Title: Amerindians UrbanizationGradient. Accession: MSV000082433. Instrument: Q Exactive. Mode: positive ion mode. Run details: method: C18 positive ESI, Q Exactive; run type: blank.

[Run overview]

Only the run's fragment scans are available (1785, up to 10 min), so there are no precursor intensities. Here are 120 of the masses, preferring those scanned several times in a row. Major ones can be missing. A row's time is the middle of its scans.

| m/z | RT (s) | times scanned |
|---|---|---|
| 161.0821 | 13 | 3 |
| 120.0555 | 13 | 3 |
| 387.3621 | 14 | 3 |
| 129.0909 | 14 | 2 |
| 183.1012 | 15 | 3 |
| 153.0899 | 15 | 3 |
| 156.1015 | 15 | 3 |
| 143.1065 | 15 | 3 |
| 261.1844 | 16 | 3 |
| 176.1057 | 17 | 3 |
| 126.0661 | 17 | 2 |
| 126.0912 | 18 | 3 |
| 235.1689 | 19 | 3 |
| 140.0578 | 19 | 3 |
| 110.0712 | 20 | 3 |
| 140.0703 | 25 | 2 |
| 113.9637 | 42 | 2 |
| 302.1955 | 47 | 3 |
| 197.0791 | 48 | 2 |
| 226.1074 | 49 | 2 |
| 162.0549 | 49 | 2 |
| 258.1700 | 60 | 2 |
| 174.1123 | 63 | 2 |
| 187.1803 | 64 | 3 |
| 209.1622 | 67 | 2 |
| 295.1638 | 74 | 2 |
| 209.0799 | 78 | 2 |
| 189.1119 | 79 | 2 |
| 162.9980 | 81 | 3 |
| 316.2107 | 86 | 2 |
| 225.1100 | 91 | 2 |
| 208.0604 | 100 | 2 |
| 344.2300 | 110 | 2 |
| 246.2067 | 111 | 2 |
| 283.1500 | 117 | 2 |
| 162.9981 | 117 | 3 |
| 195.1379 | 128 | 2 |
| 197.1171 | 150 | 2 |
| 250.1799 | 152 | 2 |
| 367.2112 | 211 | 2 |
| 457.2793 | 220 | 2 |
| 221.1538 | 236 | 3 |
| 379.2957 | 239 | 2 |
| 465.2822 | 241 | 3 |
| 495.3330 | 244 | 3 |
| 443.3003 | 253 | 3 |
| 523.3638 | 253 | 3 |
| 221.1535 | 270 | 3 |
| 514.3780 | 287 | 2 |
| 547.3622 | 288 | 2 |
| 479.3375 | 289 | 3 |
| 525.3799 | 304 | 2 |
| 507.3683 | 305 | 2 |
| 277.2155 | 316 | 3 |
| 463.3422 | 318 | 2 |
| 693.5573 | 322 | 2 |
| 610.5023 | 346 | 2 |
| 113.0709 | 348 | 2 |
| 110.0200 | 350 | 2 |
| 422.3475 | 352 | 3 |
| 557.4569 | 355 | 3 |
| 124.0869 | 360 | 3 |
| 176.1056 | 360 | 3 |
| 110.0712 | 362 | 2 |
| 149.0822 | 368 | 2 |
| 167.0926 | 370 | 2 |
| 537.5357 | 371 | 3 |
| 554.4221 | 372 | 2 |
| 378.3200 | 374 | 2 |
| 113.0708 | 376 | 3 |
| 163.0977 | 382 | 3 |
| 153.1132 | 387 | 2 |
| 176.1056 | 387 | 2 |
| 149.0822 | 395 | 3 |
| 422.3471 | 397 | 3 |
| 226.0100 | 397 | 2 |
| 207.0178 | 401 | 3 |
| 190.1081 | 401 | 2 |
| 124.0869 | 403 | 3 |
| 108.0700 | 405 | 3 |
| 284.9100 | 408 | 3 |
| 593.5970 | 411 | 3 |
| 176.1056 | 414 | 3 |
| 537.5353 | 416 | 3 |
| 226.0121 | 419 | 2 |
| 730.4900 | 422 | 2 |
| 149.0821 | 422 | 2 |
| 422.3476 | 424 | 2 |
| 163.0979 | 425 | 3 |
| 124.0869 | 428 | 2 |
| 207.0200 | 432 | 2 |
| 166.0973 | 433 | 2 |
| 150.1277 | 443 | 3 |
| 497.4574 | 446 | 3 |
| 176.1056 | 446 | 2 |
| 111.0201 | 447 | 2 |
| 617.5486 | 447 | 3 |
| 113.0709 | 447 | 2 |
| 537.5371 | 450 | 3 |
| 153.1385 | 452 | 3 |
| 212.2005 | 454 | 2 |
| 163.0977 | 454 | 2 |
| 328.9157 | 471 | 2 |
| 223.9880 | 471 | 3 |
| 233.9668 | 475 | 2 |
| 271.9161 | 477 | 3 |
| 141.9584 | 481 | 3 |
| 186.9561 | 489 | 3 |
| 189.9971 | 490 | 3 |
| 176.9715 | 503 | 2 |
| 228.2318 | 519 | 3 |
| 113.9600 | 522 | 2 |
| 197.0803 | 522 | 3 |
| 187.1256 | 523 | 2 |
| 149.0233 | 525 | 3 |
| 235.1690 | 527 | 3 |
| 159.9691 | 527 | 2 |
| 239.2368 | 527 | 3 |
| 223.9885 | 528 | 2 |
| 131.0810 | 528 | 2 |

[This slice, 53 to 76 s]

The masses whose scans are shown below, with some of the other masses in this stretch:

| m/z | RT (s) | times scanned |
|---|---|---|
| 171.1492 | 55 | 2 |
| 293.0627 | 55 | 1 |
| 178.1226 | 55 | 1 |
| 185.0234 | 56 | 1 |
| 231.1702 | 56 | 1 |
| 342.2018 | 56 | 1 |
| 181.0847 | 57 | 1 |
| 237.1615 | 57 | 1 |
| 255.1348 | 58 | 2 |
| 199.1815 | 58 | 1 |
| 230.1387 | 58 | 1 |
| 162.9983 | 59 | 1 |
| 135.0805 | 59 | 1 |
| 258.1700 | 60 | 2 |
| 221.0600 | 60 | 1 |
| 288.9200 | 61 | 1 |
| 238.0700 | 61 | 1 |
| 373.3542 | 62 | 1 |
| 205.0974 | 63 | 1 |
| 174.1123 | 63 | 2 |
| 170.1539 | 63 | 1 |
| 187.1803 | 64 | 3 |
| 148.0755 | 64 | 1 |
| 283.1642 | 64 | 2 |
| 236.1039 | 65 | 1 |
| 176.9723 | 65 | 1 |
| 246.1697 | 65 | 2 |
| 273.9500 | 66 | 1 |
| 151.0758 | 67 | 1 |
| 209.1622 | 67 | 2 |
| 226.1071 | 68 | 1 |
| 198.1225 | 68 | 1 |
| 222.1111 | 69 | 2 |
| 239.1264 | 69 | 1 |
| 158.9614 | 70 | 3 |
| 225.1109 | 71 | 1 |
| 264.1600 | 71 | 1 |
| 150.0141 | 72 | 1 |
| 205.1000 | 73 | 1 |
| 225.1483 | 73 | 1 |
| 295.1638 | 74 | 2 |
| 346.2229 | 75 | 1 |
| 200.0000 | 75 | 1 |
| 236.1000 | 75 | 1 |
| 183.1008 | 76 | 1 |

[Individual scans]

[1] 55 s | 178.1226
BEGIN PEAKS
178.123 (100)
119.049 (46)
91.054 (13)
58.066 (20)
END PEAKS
The ion is C11H16NO+.
Chance of each structure for C11H16NO [M]+: (3-formylphenyl)methyl-trimethylazanium, C[N+](C)(C)Cc1cccc(C=O)c1, p=15%; (2-formylphenyl)methyl-trimethylazanium, C[N+](C)(C)Cc1ccccc1C=O, p=15%; trimethyl(phenacyl)azanium, C[N+](C)(C)CC(=O)c1ccccc1, p=15%; (4-formylphenyl)methyl-trimethylazanium, C[N+](C)(C)Cc1ccc(C=O)cc1, p=4%; none of these, p=51%
Fragment ions: 58.066: C3H8N+ (C8H8O lost); 91.054: C7H7+ (C4H9NO lost); 119.049: C8H7O+ (C3H9N lost); 178.123: precursor

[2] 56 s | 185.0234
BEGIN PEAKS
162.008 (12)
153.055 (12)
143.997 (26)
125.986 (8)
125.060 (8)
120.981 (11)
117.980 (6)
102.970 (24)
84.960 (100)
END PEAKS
Probably not a sample metabolite as such: calcium adduct ion, CaC5H9N2O3+.

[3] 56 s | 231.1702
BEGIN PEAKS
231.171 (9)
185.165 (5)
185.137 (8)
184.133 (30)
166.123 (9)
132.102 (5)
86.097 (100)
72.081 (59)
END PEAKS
[M+H]+ of C11H22N2O3; a weak lead is ValylIsoleucine, CCC(C)C(NC(=O)C(N)C(C)C)C(=O)O or something close to it. Likely class: Carboxylic acids and derivatives.
Fragment ions: 72.081: C4H10N+ (C7H13NO3 lost); 86.097: C5H12N+ (C6H11NO3 lost); 132.102: C6H14NO2+ (C5H9NO lost); 166.123: C10H16NO+; 184.133: C10H18NO2+ (CH5NO lost); 185.165: C10H21N2O+ (CH2O2 lost); 231.171: precursor

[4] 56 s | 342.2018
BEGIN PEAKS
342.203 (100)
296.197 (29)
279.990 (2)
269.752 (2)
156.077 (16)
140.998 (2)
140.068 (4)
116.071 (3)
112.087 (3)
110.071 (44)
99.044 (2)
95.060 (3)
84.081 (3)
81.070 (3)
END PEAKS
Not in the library, but it fragments like a known compound (CCCCCCCCC(=O)NC(Cc1c[nH]cn1)C(=O)O) offset by +46.0055 = +CH2O2. 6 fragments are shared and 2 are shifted. Likely C16H27N3O5, observed as [M+H]+. The formula is firmer than the structure.
Fragment ions: 81.070: C6H9+; 84.081: C5H10N+; 95.060: C5H7N2+; 110.071: C5H8N3+; 112.087: C5H10N3+; 116.071: C5H10NO2+; 156.077: C6H10N3O2+ (C10H18O3 lost); 296.197: C15H26N3O3+ (CH2O2 lost); 342.203: precursor

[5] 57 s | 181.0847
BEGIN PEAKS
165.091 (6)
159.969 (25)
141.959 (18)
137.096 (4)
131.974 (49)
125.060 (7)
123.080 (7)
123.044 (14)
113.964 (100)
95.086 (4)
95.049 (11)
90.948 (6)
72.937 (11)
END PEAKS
The ion is C10H13O3+. Some main peaks are unassigned, so the spectrum may be mixed.

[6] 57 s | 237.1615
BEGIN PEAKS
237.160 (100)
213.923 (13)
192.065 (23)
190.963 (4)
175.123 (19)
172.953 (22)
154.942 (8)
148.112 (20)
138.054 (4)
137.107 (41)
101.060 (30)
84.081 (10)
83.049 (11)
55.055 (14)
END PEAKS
Ion C13H21N2O2+, likely [M+H]+ of C13H20N2O2; structure open.
Fragment ions: 55.055: C4H7+ (C9H14N2O2 lost); 83.049: C5H7O+ (C8H14N2O lost); 84.081: C5H10N+ (C8H11NO2 lost); 101.060: C5H9O2+ (C8H12N2 lost); 137.107: C8H13N2+ (C5H8O2 lost); 138.054: C7H8NO2+ (C6H13N lost); 148.112: C10H14N+ (C3H7NO2 lost); 175.123: C11H15N2+ (C2H6O2 lost); 237.160: precursor

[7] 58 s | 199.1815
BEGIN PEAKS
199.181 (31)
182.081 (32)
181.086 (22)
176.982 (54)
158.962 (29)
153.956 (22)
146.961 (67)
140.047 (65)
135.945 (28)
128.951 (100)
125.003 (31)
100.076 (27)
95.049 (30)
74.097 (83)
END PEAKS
Ion formula probably C11H23N2O+. A better scan would help confirm this. Some main peaks are unassigned, so the spectrum may be mixed.

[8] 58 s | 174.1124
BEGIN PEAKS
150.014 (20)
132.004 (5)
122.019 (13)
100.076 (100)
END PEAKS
Ion C8H16NO3+, likely [M+H]+ of C8H15NO3; structure open.
Fragment ions: 100.076: C5H10NO+ (C3H6O2 lost)

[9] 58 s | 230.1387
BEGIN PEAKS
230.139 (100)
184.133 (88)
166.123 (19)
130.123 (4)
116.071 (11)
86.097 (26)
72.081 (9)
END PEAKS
Ion C11H20NO4+, likely [M+H]+ of C11H19NO4; structure open.
Fragment ions: 72.081: C4H10N+ (C7H10O4 lost); 86.097: C5H12N+ (C6H8O4 lost); 116.071: C5H10NO2+ (C6H10O2 lost); 130.123: C7H16NO+ (C4H4O3 lost); 166.123: C10H16NO+ (CH2O2 + H2O lost); 184.133: C10H18NO2+ (CH2O2 lost); 230.139: precursor

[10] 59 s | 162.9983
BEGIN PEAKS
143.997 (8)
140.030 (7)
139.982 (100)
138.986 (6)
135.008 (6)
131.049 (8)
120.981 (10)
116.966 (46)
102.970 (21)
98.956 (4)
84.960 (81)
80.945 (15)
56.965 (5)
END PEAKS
Reads as inorganic or metal-containing ion. A better scan would help confirm this.

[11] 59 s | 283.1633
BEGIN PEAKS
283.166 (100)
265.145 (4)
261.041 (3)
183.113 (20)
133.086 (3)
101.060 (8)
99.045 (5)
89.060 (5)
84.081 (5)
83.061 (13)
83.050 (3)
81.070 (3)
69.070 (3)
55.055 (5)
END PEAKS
Ion formula probably C14H23N2O4+.
Fragment ions: 55.055: C4H7+; 69.070: C5H9+; 81.070: C6H9+; 83.050: C5H7O+; 83.061: C4H7N2+; 84.081: C5H10N+ (C9H13NO4 lost); 99.045: C5H7O2+ (C9H16N2O2 lost); 101.060: C5H9O2+ (C9H14N2O2 lost); 183.113: C9H15N2O2+ (C5H8O2 lost); 283.166: precursor

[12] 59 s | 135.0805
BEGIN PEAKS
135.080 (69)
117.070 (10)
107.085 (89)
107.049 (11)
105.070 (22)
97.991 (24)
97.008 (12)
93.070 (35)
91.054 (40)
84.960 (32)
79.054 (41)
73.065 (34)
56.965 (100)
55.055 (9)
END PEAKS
The ion is C9H11O+.
Fragment ions: 55.055: C4H7+ (C5H4O lost); 79.054: C6H7+ (C3H4O lost); 91.054: C7H7+ (C2H4O lost); 93.070: C7H9+ (C2H2O lost); 105.070: C8H9+ (CH2O lost); 107.049: C7H7O+ (C2H4 lost); 107.085: C8H11+ (CO lost); 117.070: C9H9+ (H2O lost); 135.080: precursor

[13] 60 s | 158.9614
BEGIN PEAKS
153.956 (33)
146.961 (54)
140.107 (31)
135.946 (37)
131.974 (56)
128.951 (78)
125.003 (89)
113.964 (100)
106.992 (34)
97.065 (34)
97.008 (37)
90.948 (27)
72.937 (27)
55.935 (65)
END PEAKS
Reads as salt cluster ion.

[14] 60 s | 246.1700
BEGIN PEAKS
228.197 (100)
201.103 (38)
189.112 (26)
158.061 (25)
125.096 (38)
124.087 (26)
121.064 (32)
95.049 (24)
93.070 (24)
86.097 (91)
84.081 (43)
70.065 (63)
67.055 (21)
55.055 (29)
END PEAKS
Ion formula probably C12H24NO4+.
Fragment ions: 55.055: C4H7+ (C8H17NO4 lost); 67.055: C5H7+ (C7H17NO4 lost); 70.065: C4H8N+ (C8H16O4 lost); 84.081: C5H10N+ (C7H14O4 lost); 86.097: C5H12N+ (C7H12O4 lost); 93.070: C7H9+; 95.049: C6H7O+; 121.064: C8H9O+; 125.096: C8H13O+ (C4H11NO3 lost); 189.112: C9H17O4+ (C3H7N lost)

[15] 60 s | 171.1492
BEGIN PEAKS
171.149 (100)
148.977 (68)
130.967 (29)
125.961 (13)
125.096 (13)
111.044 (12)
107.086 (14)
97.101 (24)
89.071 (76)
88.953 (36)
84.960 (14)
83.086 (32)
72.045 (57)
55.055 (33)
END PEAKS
The ion is C9H19N2O+.
Chance of each structure for C9H18N2O [M+H]+: 3-Cyclohexyl-1,1-dimethylurea, CN(C)C(=O)NC1CCCCC1, p=36%; none of these, p=64%
Fragment ions: 55.055: C4H7+ (C5H12N2O lost); 72.045: C3H6NO+ (C6H13N lost); 83.086: C6H11+ (C3H8N2O lost); 89.071: C3H9N2O+ (C6H10 lost); 97.101: C7H13+ (C2H6N2O lost); 107.086: C8H11+; 125.096: C8H13O+ (CH6N2 lost); 171.149: precursor

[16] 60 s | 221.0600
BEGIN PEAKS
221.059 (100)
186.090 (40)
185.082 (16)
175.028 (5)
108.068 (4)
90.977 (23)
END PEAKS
Ion C10H10ClN4+, likely [M+H]+ of C10H9ClN4; structure open. A better scan would help confirm this.
Chance of each structure for C10H9ClN4 [M+H]+: 4-N-(5-chloropyrimidin-2-yl)benzene-1,4-diamine, Nc1ccc(Nc2ncc(Cl)cn2)cc1, p=22%; Nc1ccc(Nc2nccc(Cl)n2)cc1 (in silico), p=10%; 4-N-(6-chloropyridazin-3-yl)benzene-1,4-diamine, Nc1ccc(Nc2ccc(Cl)nn2)cc1, p=3%; none of these, p=65%
Fragment ions: 185.082: C10H9N4+ (HCl lost); 186.090: C10H10N4+•; 221.059: precursor

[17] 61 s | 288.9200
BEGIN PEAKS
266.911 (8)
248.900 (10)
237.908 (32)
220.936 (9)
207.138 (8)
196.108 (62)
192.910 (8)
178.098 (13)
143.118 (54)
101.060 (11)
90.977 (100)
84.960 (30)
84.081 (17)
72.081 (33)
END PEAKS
Reads as inorganic or metal-containing ion. A better scan would help confirm this.

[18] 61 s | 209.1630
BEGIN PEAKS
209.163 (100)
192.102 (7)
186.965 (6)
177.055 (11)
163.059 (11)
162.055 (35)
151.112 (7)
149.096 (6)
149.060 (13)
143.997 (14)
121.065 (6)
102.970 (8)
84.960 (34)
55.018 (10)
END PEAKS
Ion formula probably C10H22N2NaO+. Another ion of the same compound would help confirm this. Some main peaks are unassigned, so the spectrum may be mixed.

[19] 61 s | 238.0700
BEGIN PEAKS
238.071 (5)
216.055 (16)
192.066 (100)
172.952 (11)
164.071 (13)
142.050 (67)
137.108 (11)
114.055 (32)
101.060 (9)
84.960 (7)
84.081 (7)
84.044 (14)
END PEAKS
[M+H]+ of C11H11NO5; a weak lead is O=C(CN1C(=O)CCC1C(=O)O)c1ccco1 or something close to it. Likely class: Carboxylic acids and derivatives.
Chance of each structure for C11H11NO5 [M+H]+: O=C(CN1C(=O)CCC1C(=O)O)c1ccco1, p=36%; O=C(CN1C(=O)CCC1C(=O)O)c1ccoc1 (in silico), p=3%; none of these, p=61%
Fragment ions: 84.044: C4H6NO+ (C7H6O4 lost); 101.060: C5H9O2+ (C6H3NO3 lost); 114.055: C5H8NO2+ (C6H4O3 lost); 142.050: C6H8NO3+ (C5H4O2 lost); 164.071: C9H10NO2+ (C2H2O3 lost); 192.066: C10H10NO3+ (CH2O2 lost); 238.071: precursor

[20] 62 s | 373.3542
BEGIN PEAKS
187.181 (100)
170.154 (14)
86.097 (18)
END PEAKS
The ion is C20H45N4O2+.
Fragment ions: 86.097: C5H12N+; 170.154: C10H20NO+; 187.181: C10H23N2O+ (C10H22N2O lost)

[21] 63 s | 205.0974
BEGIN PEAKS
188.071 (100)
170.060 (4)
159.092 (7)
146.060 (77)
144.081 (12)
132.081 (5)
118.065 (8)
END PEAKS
Putatively Tryptophan (C11H12N2O2, [M+H]+): NC(Cc1c[nH]c2ccccc12)C(=O)O Ambiguous: O=C(O)CNCc1c[nH]c2ccccc12 fits too.
Fragment ions: 118.065: C8H8N+ (C3H5NO2 lost); 132.081: C9H10N+ (C2H3NO2 lost); 144.081: C10H10N+ (CH3NO2 lost); 146.060: C9H8NO+ (C2H5NO lost); 159.092: C10H11N2+ (CH2O2 lost); 170.060: C11H8NO+ (H2O + NH3 lost); 188.071: C11H10NO2+ (NH3 lost)

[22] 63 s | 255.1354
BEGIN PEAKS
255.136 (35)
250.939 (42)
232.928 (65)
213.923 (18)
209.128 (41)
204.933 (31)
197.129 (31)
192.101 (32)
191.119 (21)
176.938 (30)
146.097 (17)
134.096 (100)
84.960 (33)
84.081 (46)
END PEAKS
Ion formula probably C12H19N2O4+. A better scan would help confirm this.
Fragment ions: 84.081: C5H10N+ (C7H9NO4 lost); 134.096: C9H12N+ (C3H7NO4 lost); 146.097: C10H12N+ (C2H7NO4 lost); 191.119: C11H15N2O+ (CH2O2 + H2O lost); 192.101: C11H14NO2+ (CH5NO2 lost); 197.129: C10H17N2O2+ (C2H2O2 lost); 209.128: C11H17N2O2+ (CH2O2 lost); 255.136: precursor

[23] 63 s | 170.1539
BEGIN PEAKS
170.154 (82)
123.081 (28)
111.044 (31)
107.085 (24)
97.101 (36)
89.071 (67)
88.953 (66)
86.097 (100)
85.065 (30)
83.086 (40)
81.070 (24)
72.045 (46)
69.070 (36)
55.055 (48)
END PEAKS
Ion C10H20NO+, likely [M+H]+ of C10H19NO; structure open.
Fragment ions: 55.055: C4H7+ (C6H13NO lost); 69.070: C5H9+ (C5H11NO lost); 72.045: C3H6NO+ (C7H14 lost); 81.070: C6H9+ (C4H11NO lost); 83.086: C6H11+ (C4H9NO lost); 85.065: C5H9O+ (C5H11N lost); 86.097: C5H12N+ (C5H8O lost); 97.101: C7H13+ (C3H7NO lost); 107.085: C8H11+; 170.154: precursor

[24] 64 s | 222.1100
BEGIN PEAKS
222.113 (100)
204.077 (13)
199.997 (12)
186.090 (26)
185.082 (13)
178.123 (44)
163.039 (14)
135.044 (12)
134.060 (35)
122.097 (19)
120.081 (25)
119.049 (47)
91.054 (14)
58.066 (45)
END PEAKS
Neutral losses: 2 H2O to 186.090. Small ions: 122.097 C8H12N+, 58.066 C3H8N+.

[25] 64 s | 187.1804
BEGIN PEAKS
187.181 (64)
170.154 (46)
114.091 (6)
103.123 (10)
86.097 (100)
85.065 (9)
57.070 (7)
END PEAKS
Appears at about the same time as scan 23, and the two masses fit one molecule, C10H19NO, as [M+H]+ there and [M+NH4]+ here. That would make the ion C10H23N2O+.
Fragment ions: 57.070: C4H9+ (C6H14N2O lost); 85.065: C5H9O+ (C5H14N2 lost); 86.097: C5H12N+ (C5H11NO lost); 103.123: C5H15N2+ (C5H8O lost); 114.091: C6H12NO+ (C4H11N lost); 170.154: C10H20NO+ (NH3 lost); 187.181: precursor

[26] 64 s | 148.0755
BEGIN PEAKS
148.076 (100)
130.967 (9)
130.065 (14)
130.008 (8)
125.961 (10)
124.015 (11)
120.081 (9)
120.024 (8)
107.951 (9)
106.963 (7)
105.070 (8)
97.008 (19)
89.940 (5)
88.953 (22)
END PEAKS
The ion is C9H10NO+.

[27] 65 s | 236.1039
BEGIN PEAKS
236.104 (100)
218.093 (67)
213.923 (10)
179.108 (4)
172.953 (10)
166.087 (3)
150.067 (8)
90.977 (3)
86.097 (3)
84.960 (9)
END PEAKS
Ion C11H14N3O3+, likely [M+H]+ of C11H13N3O3; structure open. A better scan would help confirm this.
Chance of each structure for C11H13N3O3 [M+H]+: 4-[(2-oxo-1,3-dihydrobenzimidazol-5-yl)amino]butanoic acid, O=C(O)CCCNc1ccc2[nH]c(=O)[nH]c2c1, p=30%; none of these, p=70%
Fragment ions: 150.067: C7H8N3O+ (C4H6O2 lost); 166.087: C9H12NO2+ (C2H2N2O lost); 218.093: C11H12N3O2+ (H2O lost); 236.104: precursor

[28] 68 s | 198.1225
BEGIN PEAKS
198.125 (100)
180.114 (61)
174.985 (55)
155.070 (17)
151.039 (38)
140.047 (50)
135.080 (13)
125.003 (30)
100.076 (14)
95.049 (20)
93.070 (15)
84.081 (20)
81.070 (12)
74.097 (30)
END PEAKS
Small ions: 93.070 C7H9+, 84.081 C5H10N+, 81.070 C6H9+, 74.097 C4H12N+.

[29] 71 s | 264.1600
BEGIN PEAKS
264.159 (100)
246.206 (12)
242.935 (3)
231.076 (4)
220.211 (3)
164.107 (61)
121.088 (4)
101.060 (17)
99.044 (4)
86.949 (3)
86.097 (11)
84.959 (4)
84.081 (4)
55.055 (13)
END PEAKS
The ion is C15H22NO3+.
Fragment ions: 55.055: C4H7+; 84.081: C5H10N+ (C10H12O3 lost); 86.097: C5H12N+ (C10H10O3 lost); 99.044: C5H7O2+ (C10H15NO lost); 101.060: C5H9O2+ (C10H13NO lost); 164.107: C10H14NO+ (C5H8O2 lost); 264.159: precursor

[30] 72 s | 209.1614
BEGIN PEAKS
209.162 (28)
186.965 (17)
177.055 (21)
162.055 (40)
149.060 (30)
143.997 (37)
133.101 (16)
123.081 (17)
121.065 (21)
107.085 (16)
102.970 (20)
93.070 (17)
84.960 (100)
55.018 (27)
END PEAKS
Unknown.

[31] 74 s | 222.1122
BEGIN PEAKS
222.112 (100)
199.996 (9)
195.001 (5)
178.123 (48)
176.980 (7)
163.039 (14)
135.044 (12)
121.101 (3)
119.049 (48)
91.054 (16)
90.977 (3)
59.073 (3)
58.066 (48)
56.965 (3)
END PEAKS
The ion is C12H16NO3+.
Chance of each structure for C12H16NO3 [M]+: C[N+](C)(C)CC(=O)c1ccc(C(=O)O)cc1 (in silico), p=10%; C[N+](C)(C)C(C(=O)O)C(=O)c1ccccc1 (in silico), p=10%; none of these, p=80%
Fragment ions: 58.066: C3H8N+ (C9H8O3 lost); 91.054: C7H7+ (C5H9NO3 lost); 119.049: C8H7O+ (C4H9NO2 lost); 121.101: C9H13+ (C3H3NO3 lost); 135.044: C8H7O2+ (C4H9NO lost); 163.039: C9H7O3+ (C3H9N lost); 178.123: C11H16NO+ (CO2 lost); 222.112: precursor

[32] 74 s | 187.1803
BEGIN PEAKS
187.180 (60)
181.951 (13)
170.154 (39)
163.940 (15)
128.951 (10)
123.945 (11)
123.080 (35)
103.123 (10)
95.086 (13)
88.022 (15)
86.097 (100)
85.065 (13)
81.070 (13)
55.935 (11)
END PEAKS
Elutes with scan 23, and the two masses fit one molecule, C10H19NO, as [M+H]+ there and [M+NH4]+ here. That would make the ion C10H23N2O+.
Fragment ions: 81.070: C6H9+; 85.065: C5H9O+ (C5H14N2 lost); 86.097: C5H12N+ (C5H11NO lost); 95.086: C7H11+; 103.123: C5H15N2+ (C5H8O lost); 170.154: C10H20NO+ (NH3 lost); 187.180: precursor

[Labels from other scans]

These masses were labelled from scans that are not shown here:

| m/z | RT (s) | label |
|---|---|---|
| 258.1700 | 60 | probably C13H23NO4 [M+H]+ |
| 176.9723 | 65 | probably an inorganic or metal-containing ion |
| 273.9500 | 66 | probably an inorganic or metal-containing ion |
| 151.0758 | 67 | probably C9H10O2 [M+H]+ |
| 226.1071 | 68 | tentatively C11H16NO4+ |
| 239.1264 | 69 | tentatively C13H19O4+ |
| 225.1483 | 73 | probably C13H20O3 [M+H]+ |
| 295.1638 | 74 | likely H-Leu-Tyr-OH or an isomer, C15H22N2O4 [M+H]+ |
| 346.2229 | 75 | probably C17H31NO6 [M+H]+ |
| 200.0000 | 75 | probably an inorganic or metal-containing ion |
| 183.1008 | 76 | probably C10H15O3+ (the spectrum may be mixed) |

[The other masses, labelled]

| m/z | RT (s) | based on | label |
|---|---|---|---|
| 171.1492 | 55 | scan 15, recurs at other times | C9H19N2O+ (perhaps background, or a peak's tail) |
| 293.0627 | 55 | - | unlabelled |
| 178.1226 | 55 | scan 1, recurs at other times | C11H16NO+ (perhaps background, or a peak's tail) |
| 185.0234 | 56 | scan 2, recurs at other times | probably a calcium adduct ion (perhaps background, or a peak's tail) |
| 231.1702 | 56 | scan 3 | tentatively ValylIsoleucine or an isomer, C11H22N2O3 [M+H]+ |
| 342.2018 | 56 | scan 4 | probably C16H27N3O5 [M+H]+ |
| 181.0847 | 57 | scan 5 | probably C10H13O3+ (the spectrum may be mixed) |
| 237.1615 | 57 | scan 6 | probably C13H20N2O2 [M+H]+ |
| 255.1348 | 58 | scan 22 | tentatively C12H19N2O4+ |
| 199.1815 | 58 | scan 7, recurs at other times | tentatively C11H23N2O+ (the spectrum may be mixed) (perhaps background, or a peak's tail) |
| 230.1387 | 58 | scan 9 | probably C11H19NO4 [M+H]+ |
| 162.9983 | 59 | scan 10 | probably an inorganic or metal-containing ion |
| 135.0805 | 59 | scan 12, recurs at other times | C9H11O+ (perhaps background, or a peak's tail) |
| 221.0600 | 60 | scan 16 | probably C10H9ClN4 [M+H]+ |
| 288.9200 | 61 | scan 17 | probably an inorganic or metal-containing ion |
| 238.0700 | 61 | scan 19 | tentatively O=C(CN1C(=O)CCC1C(=O)O)c1ccco1 or an isomer, C11H11NO5 [M+H]+ |
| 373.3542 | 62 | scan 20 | C20H45N4O2+ |
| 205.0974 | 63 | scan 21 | putatively Tryptophan or an isomer, C11H12N2O2 [M+H]+ |
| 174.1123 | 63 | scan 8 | probably C8H15NO3 [M+H]+ |
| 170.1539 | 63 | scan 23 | probably C10H19NO [M+H]+ |
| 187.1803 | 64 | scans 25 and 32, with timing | probably [M+NH4]+ of the molecule that gives 170.1539 (C10H19NO) |
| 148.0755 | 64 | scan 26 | probably C9H10NO+ |
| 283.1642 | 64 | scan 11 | tentatively C14H23N2O4+ |
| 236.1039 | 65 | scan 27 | probably C11H13N3O3 [M+H]+ |
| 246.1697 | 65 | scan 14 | tentatively C12H24NO4+ |
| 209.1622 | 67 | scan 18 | tentatively C10H22N2NaO+ (the spectrum may be mixed) |
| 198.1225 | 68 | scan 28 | unlabelled |
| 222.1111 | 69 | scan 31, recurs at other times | C12H16NO3+ (perhaps background, or a peak's tail) |
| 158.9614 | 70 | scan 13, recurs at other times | probably a salt cluster ion (perhaps background, or a peak's tail) |
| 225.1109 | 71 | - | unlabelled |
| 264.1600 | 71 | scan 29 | C15H22NO3+ |
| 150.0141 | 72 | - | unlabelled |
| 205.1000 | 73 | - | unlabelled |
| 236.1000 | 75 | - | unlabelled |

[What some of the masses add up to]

- At 63 s, 2 masses probably come from one molecule, C10H19NO: 170.1539 [M+H]+ and 187.1803 [M+NH4]+.